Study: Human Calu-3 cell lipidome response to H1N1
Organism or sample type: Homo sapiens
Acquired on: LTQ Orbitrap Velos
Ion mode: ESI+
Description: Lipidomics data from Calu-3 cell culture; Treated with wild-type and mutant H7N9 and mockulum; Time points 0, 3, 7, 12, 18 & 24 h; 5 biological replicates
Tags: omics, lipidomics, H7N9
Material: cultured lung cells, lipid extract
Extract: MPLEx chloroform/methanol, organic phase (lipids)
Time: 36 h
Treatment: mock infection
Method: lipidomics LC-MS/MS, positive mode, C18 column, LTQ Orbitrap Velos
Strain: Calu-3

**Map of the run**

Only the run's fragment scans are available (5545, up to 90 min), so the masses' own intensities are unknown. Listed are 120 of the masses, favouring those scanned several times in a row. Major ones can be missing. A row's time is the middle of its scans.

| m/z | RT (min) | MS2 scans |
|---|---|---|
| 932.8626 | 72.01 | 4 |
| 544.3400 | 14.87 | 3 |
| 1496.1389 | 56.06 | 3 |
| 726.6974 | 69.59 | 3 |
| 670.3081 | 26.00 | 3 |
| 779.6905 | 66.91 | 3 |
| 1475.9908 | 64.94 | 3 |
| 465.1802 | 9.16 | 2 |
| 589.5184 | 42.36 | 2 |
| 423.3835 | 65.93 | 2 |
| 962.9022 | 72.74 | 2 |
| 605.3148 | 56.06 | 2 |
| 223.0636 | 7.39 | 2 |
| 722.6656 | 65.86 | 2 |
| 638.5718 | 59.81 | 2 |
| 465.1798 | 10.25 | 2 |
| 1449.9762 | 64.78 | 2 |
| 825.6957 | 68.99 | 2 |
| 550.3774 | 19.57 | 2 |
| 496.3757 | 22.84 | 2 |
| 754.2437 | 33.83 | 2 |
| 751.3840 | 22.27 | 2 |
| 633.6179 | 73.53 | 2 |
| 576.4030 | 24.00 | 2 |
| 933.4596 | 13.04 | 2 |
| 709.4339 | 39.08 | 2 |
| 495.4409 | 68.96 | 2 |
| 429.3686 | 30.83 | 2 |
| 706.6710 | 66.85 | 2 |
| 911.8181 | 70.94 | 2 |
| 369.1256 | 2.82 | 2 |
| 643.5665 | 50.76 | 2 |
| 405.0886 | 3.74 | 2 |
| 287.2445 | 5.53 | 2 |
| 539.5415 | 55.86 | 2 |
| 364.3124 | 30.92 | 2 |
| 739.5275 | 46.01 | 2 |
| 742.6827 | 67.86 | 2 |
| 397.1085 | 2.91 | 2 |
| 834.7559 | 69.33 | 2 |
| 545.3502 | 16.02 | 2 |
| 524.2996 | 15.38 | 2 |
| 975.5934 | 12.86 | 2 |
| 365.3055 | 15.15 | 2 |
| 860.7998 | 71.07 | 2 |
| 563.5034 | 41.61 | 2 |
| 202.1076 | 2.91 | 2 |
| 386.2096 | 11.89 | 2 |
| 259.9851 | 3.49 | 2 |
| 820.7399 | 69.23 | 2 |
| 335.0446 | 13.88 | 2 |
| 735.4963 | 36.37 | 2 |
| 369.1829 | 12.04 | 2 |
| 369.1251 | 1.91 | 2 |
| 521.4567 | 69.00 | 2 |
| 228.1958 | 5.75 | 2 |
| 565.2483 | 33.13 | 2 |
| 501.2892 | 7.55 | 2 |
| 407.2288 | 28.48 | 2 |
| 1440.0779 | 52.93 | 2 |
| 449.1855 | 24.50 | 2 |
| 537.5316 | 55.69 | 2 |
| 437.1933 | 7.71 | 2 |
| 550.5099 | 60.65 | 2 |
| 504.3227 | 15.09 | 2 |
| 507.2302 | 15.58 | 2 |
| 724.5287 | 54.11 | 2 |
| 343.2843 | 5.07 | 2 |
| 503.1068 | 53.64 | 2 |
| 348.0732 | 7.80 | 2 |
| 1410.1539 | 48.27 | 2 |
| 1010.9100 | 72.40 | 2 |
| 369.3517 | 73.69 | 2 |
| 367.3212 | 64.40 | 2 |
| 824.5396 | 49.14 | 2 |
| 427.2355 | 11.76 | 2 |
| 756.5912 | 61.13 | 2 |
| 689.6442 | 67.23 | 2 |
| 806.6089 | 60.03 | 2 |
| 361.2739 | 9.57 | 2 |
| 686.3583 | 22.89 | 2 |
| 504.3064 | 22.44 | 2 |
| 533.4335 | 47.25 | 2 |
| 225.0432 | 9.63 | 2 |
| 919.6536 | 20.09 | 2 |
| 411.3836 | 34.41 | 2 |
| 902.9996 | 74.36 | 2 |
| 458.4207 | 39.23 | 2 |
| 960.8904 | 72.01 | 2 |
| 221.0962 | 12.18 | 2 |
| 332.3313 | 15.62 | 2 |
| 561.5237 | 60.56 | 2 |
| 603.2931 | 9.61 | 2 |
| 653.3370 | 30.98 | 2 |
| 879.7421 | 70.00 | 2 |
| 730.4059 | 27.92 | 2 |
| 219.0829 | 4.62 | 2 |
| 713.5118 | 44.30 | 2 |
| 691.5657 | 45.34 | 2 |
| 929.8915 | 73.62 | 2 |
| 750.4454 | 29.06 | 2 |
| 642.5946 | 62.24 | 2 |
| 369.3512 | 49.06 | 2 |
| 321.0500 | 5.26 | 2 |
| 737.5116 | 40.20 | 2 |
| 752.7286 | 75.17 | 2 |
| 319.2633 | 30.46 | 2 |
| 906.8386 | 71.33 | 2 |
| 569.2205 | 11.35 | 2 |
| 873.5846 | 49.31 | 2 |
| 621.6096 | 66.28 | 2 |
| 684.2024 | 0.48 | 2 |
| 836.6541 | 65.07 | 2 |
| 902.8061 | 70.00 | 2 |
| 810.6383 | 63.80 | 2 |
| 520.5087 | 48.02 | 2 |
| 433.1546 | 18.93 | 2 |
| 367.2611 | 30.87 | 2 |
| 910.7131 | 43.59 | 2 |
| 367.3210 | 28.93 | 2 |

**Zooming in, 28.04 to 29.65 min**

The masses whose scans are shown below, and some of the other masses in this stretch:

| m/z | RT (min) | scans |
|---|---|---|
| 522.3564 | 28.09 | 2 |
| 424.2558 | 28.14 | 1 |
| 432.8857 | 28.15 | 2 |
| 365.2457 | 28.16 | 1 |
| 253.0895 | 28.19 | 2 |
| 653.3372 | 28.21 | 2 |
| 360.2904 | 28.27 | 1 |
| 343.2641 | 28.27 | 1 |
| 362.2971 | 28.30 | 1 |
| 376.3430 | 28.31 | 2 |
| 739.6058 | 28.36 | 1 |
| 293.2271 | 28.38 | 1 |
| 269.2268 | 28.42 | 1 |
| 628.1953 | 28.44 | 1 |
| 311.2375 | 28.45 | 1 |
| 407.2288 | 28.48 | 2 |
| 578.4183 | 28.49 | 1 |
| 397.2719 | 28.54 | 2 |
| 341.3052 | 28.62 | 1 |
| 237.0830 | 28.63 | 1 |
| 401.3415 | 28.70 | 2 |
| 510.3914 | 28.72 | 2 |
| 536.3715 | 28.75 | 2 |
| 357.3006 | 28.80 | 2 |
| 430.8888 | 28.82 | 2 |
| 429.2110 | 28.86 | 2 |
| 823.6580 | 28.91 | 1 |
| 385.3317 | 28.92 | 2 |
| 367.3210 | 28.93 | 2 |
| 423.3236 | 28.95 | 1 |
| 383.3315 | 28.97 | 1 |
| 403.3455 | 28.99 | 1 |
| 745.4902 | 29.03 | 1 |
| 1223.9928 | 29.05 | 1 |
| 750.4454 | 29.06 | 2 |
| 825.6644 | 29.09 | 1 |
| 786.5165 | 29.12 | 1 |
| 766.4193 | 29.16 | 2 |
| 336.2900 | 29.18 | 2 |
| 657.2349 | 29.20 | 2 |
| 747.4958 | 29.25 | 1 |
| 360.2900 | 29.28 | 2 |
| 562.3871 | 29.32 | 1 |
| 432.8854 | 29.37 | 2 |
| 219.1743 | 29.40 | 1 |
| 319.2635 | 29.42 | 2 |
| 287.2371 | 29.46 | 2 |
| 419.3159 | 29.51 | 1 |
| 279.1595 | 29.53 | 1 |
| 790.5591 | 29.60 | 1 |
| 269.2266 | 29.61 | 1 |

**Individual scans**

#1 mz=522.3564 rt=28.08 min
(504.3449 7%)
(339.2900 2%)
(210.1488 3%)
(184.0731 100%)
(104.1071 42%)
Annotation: lysophosphatidylcholine; LPC 18:1; C26H52NO7P; [M+H]+.
Peaks: 504.3449 C26H51NO6P+ (H2O lost); 184.0731 C5H15NO4P+; 104.1071 C5H14NO+

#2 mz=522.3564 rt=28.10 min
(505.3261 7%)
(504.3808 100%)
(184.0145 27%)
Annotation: Ion formula C26H53NO7P+; adduct and structure open. A better scan would help confirm this. Much of the strong signal is not assigned to this ion.

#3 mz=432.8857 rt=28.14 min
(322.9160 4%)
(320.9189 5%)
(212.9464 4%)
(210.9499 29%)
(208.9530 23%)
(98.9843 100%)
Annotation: Reads as inorganic or metal-containing ion. Confidence 0.80.

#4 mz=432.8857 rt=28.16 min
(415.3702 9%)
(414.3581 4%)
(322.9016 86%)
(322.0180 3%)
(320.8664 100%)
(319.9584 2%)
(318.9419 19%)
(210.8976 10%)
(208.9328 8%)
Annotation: Reads as inorganic or metal-containing ion. A better scan would help confirm this. Confidence 0.78.

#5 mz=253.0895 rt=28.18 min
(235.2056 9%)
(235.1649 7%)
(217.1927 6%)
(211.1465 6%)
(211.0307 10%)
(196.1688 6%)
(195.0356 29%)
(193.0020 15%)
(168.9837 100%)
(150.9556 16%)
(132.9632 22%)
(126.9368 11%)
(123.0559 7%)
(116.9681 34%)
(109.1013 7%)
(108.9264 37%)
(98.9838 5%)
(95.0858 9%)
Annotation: Fragments with one fitting formula: 123.0559 C6H7N2O+, 109.1013 C8H13+, 95.0858 C7H11+. No confident formula. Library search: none.

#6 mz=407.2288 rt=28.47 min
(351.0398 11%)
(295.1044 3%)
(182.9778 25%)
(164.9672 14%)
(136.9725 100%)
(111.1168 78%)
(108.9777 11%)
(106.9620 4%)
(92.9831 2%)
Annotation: Likely formula C20H38O4S2 ([M+H]+, ion C20H39O4S2+). Confidence 0.97.
Ranked candidates for C20H38O4S2 [M+H]+: CCCCC(CC)COC(=O)CSSCC(=O)OCC(CC)CCCC 13%; CC(C)CCCCCOC(=O)CSSCC(=O)OCCCCCC(C)C 12%; octyl 2-[(2-octoxy-2-oxoethyl)disulfanyl]acetate, CCCCCCCCOC(=O)CSSCC(=O)OCCCCCCCC 6%; not listed 69%
Peaks: 182.9778 C4H7O4S2+; 164.9672 C4H5O3S2+; 136.9725 C3H5O2S2+; 111.1168 C8H15+; 108.9777 C2H5OS2+; 106.9620 C2H3OS2+

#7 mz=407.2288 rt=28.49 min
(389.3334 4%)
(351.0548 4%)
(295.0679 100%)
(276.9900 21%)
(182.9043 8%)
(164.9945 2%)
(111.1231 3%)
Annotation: Ion formula C20H39O4S2+; adduct and structure open. A better scan would help confirm this. Much of the strong signal is not assigned to this ion.

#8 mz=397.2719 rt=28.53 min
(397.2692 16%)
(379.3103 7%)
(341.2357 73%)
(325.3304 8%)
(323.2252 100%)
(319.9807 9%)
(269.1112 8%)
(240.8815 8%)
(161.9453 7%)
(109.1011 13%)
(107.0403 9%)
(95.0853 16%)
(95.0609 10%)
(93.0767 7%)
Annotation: Fragments with one fitting formula: 109.1011 C8H13+, 95.0853 C7H11+, 95.0609 C5H7N2+. No confident formula. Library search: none.

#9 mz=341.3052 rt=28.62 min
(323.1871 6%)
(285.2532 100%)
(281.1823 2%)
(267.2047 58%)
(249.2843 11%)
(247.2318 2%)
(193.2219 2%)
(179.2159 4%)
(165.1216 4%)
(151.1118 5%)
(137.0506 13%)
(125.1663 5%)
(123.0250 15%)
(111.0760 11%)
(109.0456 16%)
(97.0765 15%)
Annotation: Tentative composition C21H41O3+. A better scan would help confirm this.

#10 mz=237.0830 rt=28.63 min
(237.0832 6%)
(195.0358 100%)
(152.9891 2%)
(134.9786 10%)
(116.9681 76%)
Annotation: Reads as inorganic or metal-containing ion. Confidence 0.93.

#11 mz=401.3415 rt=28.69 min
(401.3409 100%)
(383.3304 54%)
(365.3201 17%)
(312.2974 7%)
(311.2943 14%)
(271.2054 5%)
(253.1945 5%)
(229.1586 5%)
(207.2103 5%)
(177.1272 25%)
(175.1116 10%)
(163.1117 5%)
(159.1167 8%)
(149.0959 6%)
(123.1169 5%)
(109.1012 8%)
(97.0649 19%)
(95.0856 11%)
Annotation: Tentatively 7-alpha-hydroxy-4-cholesten-3-one, CC(C)CCCC(C)C1CCC2C3C(O)CC4=CC(=O)CCC4(C)C3CCC12C (C27H44O2, [M+H]+). Confidence 0.51. Likely class: Steroids and steroid derivatives.
Ranked candidates for C27H44O2 [M+H]+: 7-alpha-hydroxy-4-cholesten-3-one, CC(C)CCCC(C)C1CCC2C3C(O)CC4=CC(=O)CCC4(C)C3CCC12C 51%; CC(C)CCCC(C)C1CC(O)C2C3CC=C4CC(=O)CCC4(C)C3CCC12C 7%; CC(C)CCCC(C)C1CCC2C3CCC4=CC(=O)CCC4(C)C3C(O)CC12C 5%; CC(C)CCCC(C)C1CCC2C3CC(O)C4=CC(=O)CCC4(C)C3CCC12C 5%; alfacalcidol, C=C1C(=CC=C2CCCC3(C)C2CCC3C(C)CCCC(C)C)CC(O)CC1O 4%; not listed 28%
Peaks: 401.3409 C27H45O2+ precursor; 383.3304 C27H43O+ (H2O lost); 365.3201 C27H41+ (2 H2O lost); 311.2943 C20H39O2+ (C7H6 lost); 271.2054 C19H27O+ (C8H18O lost); 229.1586 C16H21O+ (C11H24O lost); 207.2103 C15H27+ (C12H18O2 lost); 177.1272 C12H17O+; 175.1116 C12H15O+; 163.1117 C11H15O+; 159.1167 C12H15+; 149.0959 C10H13O+; 123.1169 C9H15+; 109.1012 C8H13+; 97.0649 C6H9O+; 95.0856 C7H11+

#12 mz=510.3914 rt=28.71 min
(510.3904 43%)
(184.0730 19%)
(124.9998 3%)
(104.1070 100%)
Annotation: Probably LPC O-18:0, C26H56NO6P, as [M+H]+. Confidence 0.81.
Peaks: 510.3904 C26H57NO6P+ precursor; 184.0730 C5H15NO4P+; 104.1070 C5H14NO+

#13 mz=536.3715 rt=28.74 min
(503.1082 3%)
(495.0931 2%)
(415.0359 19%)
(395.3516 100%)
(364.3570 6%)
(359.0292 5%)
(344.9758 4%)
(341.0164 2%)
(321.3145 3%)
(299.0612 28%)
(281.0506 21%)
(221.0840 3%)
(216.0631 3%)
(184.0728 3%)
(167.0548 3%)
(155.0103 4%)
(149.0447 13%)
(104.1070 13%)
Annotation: LPE 22:1, C27H54NO7P, [M+H]+; lysophosphatidylethanolamine by its class-specific fragments.
Peaks: 395.3516 C25H47O3+ (C2H8NO4P lost); 364.3570 C24H46NO+ (C3H9O6P lost)

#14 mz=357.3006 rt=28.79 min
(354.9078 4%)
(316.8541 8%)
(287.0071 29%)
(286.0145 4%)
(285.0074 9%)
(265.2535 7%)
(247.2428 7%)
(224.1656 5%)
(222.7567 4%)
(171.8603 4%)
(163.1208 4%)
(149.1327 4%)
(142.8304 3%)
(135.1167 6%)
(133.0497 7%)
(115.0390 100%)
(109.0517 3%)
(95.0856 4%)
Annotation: Likely formula C21H40O4 ([M+H]+, ion C21H41O4+). Confidence 0.94.
Peaks: 265.2535 C18H33O+ (C3H8O3 lost); 247.2428 C18H31+; 149.1327 C11H17+; 135.1167 C10H15+; 133.0497 C5H9O4+; 115.0390 C5H7O3+

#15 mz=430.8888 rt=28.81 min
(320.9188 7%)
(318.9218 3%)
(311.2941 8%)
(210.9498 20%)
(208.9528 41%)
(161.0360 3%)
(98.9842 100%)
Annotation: Reads as inorganic or metal-containing ion. Confidence 0.80.

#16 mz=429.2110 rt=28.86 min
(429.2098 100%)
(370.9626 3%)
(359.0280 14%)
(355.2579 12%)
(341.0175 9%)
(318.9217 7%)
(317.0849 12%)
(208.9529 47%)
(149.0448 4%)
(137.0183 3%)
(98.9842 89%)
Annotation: Tentative composition C20H38NaO4S2+. This ion alone may not settle the call. Confidence 0.67.
Peaks: 429.2098 C20H38NaO4S2+ precursor; 317.0849 C12H22NaO4S2+ (C8H16 lost); 149.0448 C6H13S2+

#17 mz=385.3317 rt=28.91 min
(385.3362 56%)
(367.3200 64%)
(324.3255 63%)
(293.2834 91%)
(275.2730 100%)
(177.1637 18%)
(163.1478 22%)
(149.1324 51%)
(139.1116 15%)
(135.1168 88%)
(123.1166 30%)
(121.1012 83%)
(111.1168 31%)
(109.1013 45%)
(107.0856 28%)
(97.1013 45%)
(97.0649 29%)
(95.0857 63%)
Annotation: Level 3: related to MG 18:1, with +C2H4 (+28.0313 Da). (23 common, 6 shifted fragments) So [M+H]+ of C23H44O4. Suggests C2H4 more (chain two carbons longer, or two methyls). The scaffold is a hypothesis.
Peaks: 367.3200 C23H43O3+ (H2O lost); 293.2834 C20H37O+ (C3H8O3 lost); 275.2730 C20H35+; 177.1637 C13H21+; 163.1478 C12H19+; 149.1324 C11H17+; 139.1116 C9H15O+; 135.1168 C10H15+; 123.1166 C9H15+; 121.1012 C9H13+; 111.1168 C8H15+; 109.1013 C8H13+; 107.0856 C8H11+; 97.1013 C7H13+; 97.0649 C6H9O+; 95.0857 C7H11+

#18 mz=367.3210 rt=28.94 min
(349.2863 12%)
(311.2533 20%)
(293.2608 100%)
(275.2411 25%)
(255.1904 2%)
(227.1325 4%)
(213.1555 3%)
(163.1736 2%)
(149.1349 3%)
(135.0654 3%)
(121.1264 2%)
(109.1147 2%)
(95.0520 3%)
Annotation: Comes out with scan 17, and together they fit one molecule, C23H44O4, as [M+H]+ there and [M+H-H2O]+ here. So this ion is probably C23H43O3+.

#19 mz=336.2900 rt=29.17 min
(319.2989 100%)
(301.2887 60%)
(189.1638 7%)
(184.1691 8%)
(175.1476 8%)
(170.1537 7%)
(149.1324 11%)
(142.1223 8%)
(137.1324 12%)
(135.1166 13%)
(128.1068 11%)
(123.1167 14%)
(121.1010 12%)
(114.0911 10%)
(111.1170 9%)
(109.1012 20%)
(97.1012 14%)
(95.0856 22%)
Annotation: Ion formula C21H38NO2+; adduct and structure open.

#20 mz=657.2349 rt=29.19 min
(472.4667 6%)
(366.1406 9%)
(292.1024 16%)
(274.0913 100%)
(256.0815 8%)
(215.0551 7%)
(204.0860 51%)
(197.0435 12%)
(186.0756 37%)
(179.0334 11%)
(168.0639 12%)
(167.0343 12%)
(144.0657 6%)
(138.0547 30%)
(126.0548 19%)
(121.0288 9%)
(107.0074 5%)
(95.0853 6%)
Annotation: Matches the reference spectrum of 3'-SLN. Formula C25H42N2O19, ion [M+H-H2O]+, structure CC(=O)NC1C(O)OC(CO)C(OC2OC(CO)C(O)C(OC3(C(=O)O)CC(O)C(NC(C)=O)C(C(O)C(O)CO)O3)C2O)C1O. The spectrum does not separate it from 6'-SLN (CC(=O)NC1C(O)OC(CO)C(OC2OC(COC3(C(=O)O)CC(O)C(NC(C)=O)C(C(O)C(O)CO)O3)C(O)C(O)C2O)C1O).
Peaks: 366.1406 C14H24NO10+; 292.1024 C11H18NO8+; 274.0913 C11H16NO7+; 256.0815 C11H14NO6+; 215.0551 C9H11O6+; 204.0860 C8H14NO5+; 197.0435 C9H9O5+; 186.0756 C8H12NO4+; 179.0334 C9H7O4+; 167.0343 C8H7O4+; 144.0657 C6H10NO3+; 138.0547 C7H8NO2+; 126.0548 C6H8NO2+; 121.0288 C7H5O2+

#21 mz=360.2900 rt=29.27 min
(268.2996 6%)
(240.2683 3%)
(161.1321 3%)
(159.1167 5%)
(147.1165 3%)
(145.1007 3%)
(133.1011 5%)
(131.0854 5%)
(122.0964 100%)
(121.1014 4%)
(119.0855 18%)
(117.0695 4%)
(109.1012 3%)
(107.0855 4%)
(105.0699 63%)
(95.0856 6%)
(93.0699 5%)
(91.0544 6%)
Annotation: Ion formula C23H38NO2+; adduct and structure open. Confidence 0.99.
Peaks: 159.1167 C12H15+; 133.1011 C10H13+; 131.0854 C10H11+; 122.0964 C8H12N+; 119.0855 C9H11+; 105.0699 C8H9+; 95.0856 C7H11+; 93.0699 C7H9+; 91.0544 C7H7+

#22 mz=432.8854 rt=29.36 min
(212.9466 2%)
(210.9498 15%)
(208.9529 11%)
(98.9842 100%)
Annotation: Reads as inorganic or metal-containing ion. Confidence 0.80.

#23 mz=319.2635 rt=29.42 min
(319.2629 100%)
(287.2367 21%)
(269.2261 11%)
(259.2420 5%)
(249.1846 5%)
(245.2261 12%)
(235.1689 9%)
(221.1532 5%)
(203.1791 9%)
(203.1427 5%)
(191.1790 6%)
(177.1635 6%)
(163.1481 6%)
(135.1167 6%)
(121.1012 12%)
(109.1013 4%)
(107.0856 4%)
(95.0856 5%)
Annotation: Lipid FA 20:4 methyl ester (C21H34O2, [M+H]+), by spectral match. Double-bond position and branching are not determined.
Peaks: 319.2629 C21H35O2+ precursor; 287.2367 C20H31O+ (CH4O lost); 269.2261 C20H29+; 259.2420 C19H31+ (C2H4O2 lost); 249.1846 C16H25O2+ (C5H10 lost); 245.2261 C18H29+ (C3H6O2 lost); 235.1689 C15H23O2+ (C6H12 lost); 221.1532 C14H21O2+ (C7H14 lost); 203.1791 C15H23+ (C6H12O2 lost); 203.1427 C14H19O+ (C7H16O lost); 191.1790 C14H23+ (C7H12O2 lost); 177.1635 C13H21+ (C8H14O2 lost); 163.1481 C12H19+ (C9H16O2 lost); 135.1167 C10H15+ (C11H20O2 lost); 121.1012 C9H13+ (C12H22O2 lost); 109.1013 C8H13+; 107.0856 C8H11+; 95.0856 C7H11+

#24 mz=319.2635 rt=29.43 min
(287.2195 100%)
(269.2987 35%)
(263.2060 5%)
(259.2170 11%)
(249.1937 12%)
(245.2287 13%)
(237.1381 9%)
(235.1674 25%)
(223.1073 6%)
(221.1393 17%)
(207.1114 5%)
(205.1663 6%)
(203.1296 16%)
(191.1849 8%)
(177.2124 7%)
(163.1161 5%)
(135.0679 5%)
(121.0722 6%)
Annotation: Ion formula C21H35O2+; adduct and structure open. A better scan would help confirm this. Much of the strong signal is not assigned to this ion.

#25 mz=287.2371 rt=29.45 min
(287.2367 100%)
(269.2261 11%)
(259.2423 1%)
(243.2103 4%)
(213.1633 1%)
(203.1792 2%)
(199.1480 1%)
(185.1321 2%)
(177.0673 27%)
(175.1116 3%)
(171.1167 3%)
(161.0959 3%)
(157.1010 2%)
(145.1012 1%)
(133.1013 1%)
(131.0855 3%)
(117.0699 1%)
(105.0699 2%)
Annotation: Ion formula C20H31O+; adduct and structure open. May be an in-source fragment. Confidence 1.00.
Peaks: 287.2367 C20H31O+ precursor; 269.2261 C20H29+ (H2O lost); 243.2103 C18H27+ (C2H4O lost); 213.1633 C16H21+ (C4H10O lost); 203.1792 C15H23+ (C5H8O lost); 199.1480 C15H19+ (C5H12O lost); 185.1321 C14H17+ (C6H14O lost); 175.1116 C12H15O+ (C8H16 lost); 171.1167 C13H15+ (C7H16O lost); 161.0959 C11H13O+ (C9H18 lost); 157.1010 C12H13+ (C8H18O lost); 145.1012 C11H13+ (C9H18O lost); 131.0855 C10H11+ (C10H20O lost); 117.0699 C9H9+ (C11H22O lost); 105.0699 C8H9+ (C12H22O lost)

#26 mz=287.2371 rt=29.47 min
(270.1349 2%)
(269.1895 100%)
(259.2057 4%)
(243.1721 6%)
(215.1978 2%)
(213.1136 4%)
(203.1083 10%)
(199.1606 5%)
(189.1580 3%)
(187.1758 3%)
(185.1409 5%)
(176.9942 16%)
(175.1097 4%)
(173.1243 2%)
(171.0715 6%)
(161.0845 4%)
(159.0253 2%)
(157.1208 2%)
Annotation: Ion formula C20H31O+; adduct and structure open. A better scan would help confirm this. Much of the strong signal is not assigned to this ion.

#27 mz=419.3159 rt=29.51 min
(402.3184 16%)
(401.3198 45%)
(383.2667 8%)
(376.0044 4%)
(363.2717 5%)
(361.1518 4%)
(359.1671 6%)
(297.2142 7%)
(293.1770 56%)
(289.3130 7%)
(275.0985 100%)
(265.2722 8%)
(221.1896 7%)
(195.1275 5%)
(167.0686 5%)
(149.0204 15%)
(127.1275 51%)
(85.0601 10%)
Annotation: Ion formula C26H43O4+; adduct and structure open. A better scan would help confirm this. Much of the strong signal is not assigned to this ion.

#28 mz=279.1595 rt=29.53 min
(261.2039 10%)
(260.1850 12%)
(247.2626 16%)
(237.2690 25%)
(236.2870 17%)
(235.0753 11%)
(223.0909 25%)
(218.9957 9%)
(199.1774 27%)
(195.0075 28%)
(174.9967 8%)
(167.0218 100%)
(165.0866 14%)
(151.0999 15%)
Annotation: Ion formula C16H23O4+; adduct and structure open. A better scan would help confirm this.

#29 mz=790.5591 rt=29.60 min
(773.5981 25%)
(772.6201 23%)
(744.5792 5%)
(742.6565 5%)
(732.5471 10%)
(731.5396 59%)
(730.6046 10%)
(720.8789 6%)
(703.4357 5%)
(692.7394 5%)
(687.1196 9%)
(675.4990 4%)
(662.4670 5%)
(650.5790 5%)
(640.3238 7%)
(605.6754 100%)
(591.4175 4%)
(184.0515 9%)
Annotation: Tentative composition C42H81NO10P+. A better scan would help confirm this.

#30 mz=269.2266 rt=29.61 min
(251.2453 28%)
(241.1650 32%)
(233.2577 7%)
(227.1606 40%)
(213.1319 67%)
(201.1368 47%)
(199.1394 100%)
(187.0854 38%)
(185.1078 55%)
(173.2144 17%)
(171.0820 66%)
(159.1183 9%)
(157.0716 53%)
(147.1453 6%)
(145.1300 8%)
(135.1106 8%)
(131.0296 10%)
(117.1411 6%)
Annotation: Tentative composition C20H29+. This ion alone may not settle the call. Much of the strong signal is not assigned to this ion.

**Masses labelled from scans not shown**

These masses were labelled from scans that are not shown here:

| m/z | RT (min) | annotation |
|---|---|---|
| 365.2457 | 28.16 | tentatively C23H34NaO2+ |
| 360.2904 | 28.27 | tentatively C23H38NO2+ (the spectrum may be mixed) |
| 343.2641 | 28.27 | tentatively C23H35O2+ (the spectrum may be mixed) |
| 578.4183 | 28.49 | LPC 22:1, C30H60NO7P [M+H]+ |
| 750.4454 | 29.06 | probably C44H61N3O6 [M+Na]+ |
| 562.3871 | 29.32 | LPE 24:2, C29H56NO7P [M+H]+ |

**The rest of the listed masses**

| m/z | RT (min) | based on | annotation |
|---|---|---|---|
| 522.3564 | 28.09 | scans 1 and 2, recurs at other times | LPC 18:1, C26H52NO7P [M+H]+ (perhaps background, or a peak's tail) |
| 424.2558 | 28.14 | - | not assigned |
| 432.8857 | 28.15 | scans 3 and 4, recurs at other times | probably an inorganic or metal-containing ion (perhaps background, or a peak's tail) |
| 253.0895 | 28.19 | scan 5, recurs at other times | not assigned (perhaps background, or a peak's tail) |
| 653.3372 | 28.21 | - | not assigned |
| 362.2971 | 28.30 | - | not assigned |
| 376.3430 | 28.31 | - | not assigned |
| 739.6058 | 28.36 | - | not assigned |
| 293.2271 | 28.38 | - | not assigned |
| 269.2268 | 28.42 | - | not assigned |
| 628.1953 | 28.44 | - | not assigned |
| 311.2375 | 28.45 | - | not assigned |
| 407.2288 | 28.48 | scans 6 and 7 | probably C20H38O4S2 [M+H]+ |
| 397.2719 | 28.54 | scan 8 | not assigned |
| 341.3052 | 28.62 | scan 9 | tentatively C21H41O3+ |
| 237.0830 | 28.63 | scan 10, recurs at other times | probably an inorganic or metal-containing ion (perhaps background, or a peak's tail) |
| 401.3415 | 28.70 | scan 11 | tentatively 7-alpha-hydroxy-4-cholesten-3-one, C27H44O2 [M+H]+ |
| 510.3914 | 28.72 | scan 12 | likely LPC O-18:0, C26H56NO6P [M+H]+ |
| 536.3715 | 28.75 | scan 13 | LPE 22:1, C27H54NO7P [M+H]+ |
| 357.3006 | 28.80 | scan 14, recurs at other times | probably C21H40O4 [M+H]+ (perhaps background, or a peak's tail) |
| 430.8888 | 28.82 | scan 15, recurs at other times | probably an inorganic or metal-containing ion (perhaps background, or a peak's tail) |
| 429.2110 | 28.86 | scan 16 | tentatively C20H38NaO4S2+ |
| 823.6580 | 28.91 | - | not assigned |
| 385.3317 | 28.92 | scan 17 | probably C23H44O4 [M+H]+ |
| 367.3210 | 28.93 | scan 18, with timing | probably [M+H-H2O]+ of the molecule that gives 385.3317 (C23H44O4) |
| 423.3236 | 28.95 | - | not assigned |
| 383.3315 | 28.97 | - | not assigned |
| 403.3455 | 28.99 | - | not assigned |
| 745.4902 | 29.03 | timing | probably [M+NH4]+ of the molecule that gives 750.4454 (C44H61N3O6) |
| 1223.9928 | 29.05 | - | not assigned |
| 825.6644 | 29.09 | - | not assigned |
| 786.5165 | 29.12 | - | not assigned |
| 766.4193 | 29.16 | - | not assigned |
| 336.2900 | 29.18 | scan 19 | probably C21H38NO2+ |
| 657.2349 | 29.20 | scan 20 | putatively 3'-SLN or an isomer, C25H42N2O19 [M+H-H2O]+ |
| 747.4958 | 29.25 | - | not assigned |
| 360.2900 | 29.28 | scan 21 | C23H38NO2+ |
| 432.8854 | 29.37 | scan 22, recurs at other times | probably an inorganic or metal-containing ion (perhaps background, or a peak's tail) |
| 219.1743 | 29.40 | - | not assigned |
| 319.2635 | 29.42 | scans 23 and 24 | putatively FA 20:4 methyl ester, C21H34O2 [M+H]+ |
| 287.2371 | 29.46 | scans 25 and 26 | C20H31O+ |
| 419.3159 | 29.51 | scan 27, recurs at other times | probably C26H43O4+ (the spectrum may be mixed) (perhaps background, or a peak's tail) |
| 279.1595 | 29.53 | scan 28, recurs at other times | probably C16H23O4+ (perhaps background, or a peak's tail) |
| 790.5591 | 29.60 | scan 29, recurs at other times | tentatively C42H81NO10P+ (perhaps background, or a peak's tail) |
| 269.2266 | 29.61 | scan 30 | tentatively C20H29+ (the spectrum may be mixed) |

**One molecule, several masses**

- At 28.92 min, 2 masses probably come from one molecule, C23H44O4: 385.3317 [M+H]+ and 367.3210 [M+H-H2O]+.
- At 29.06 min, 2 masses probably come from one molecule, C44H61N3O6: 750.4454 [M+Na]+ and 745.4902 [M+NH4]+.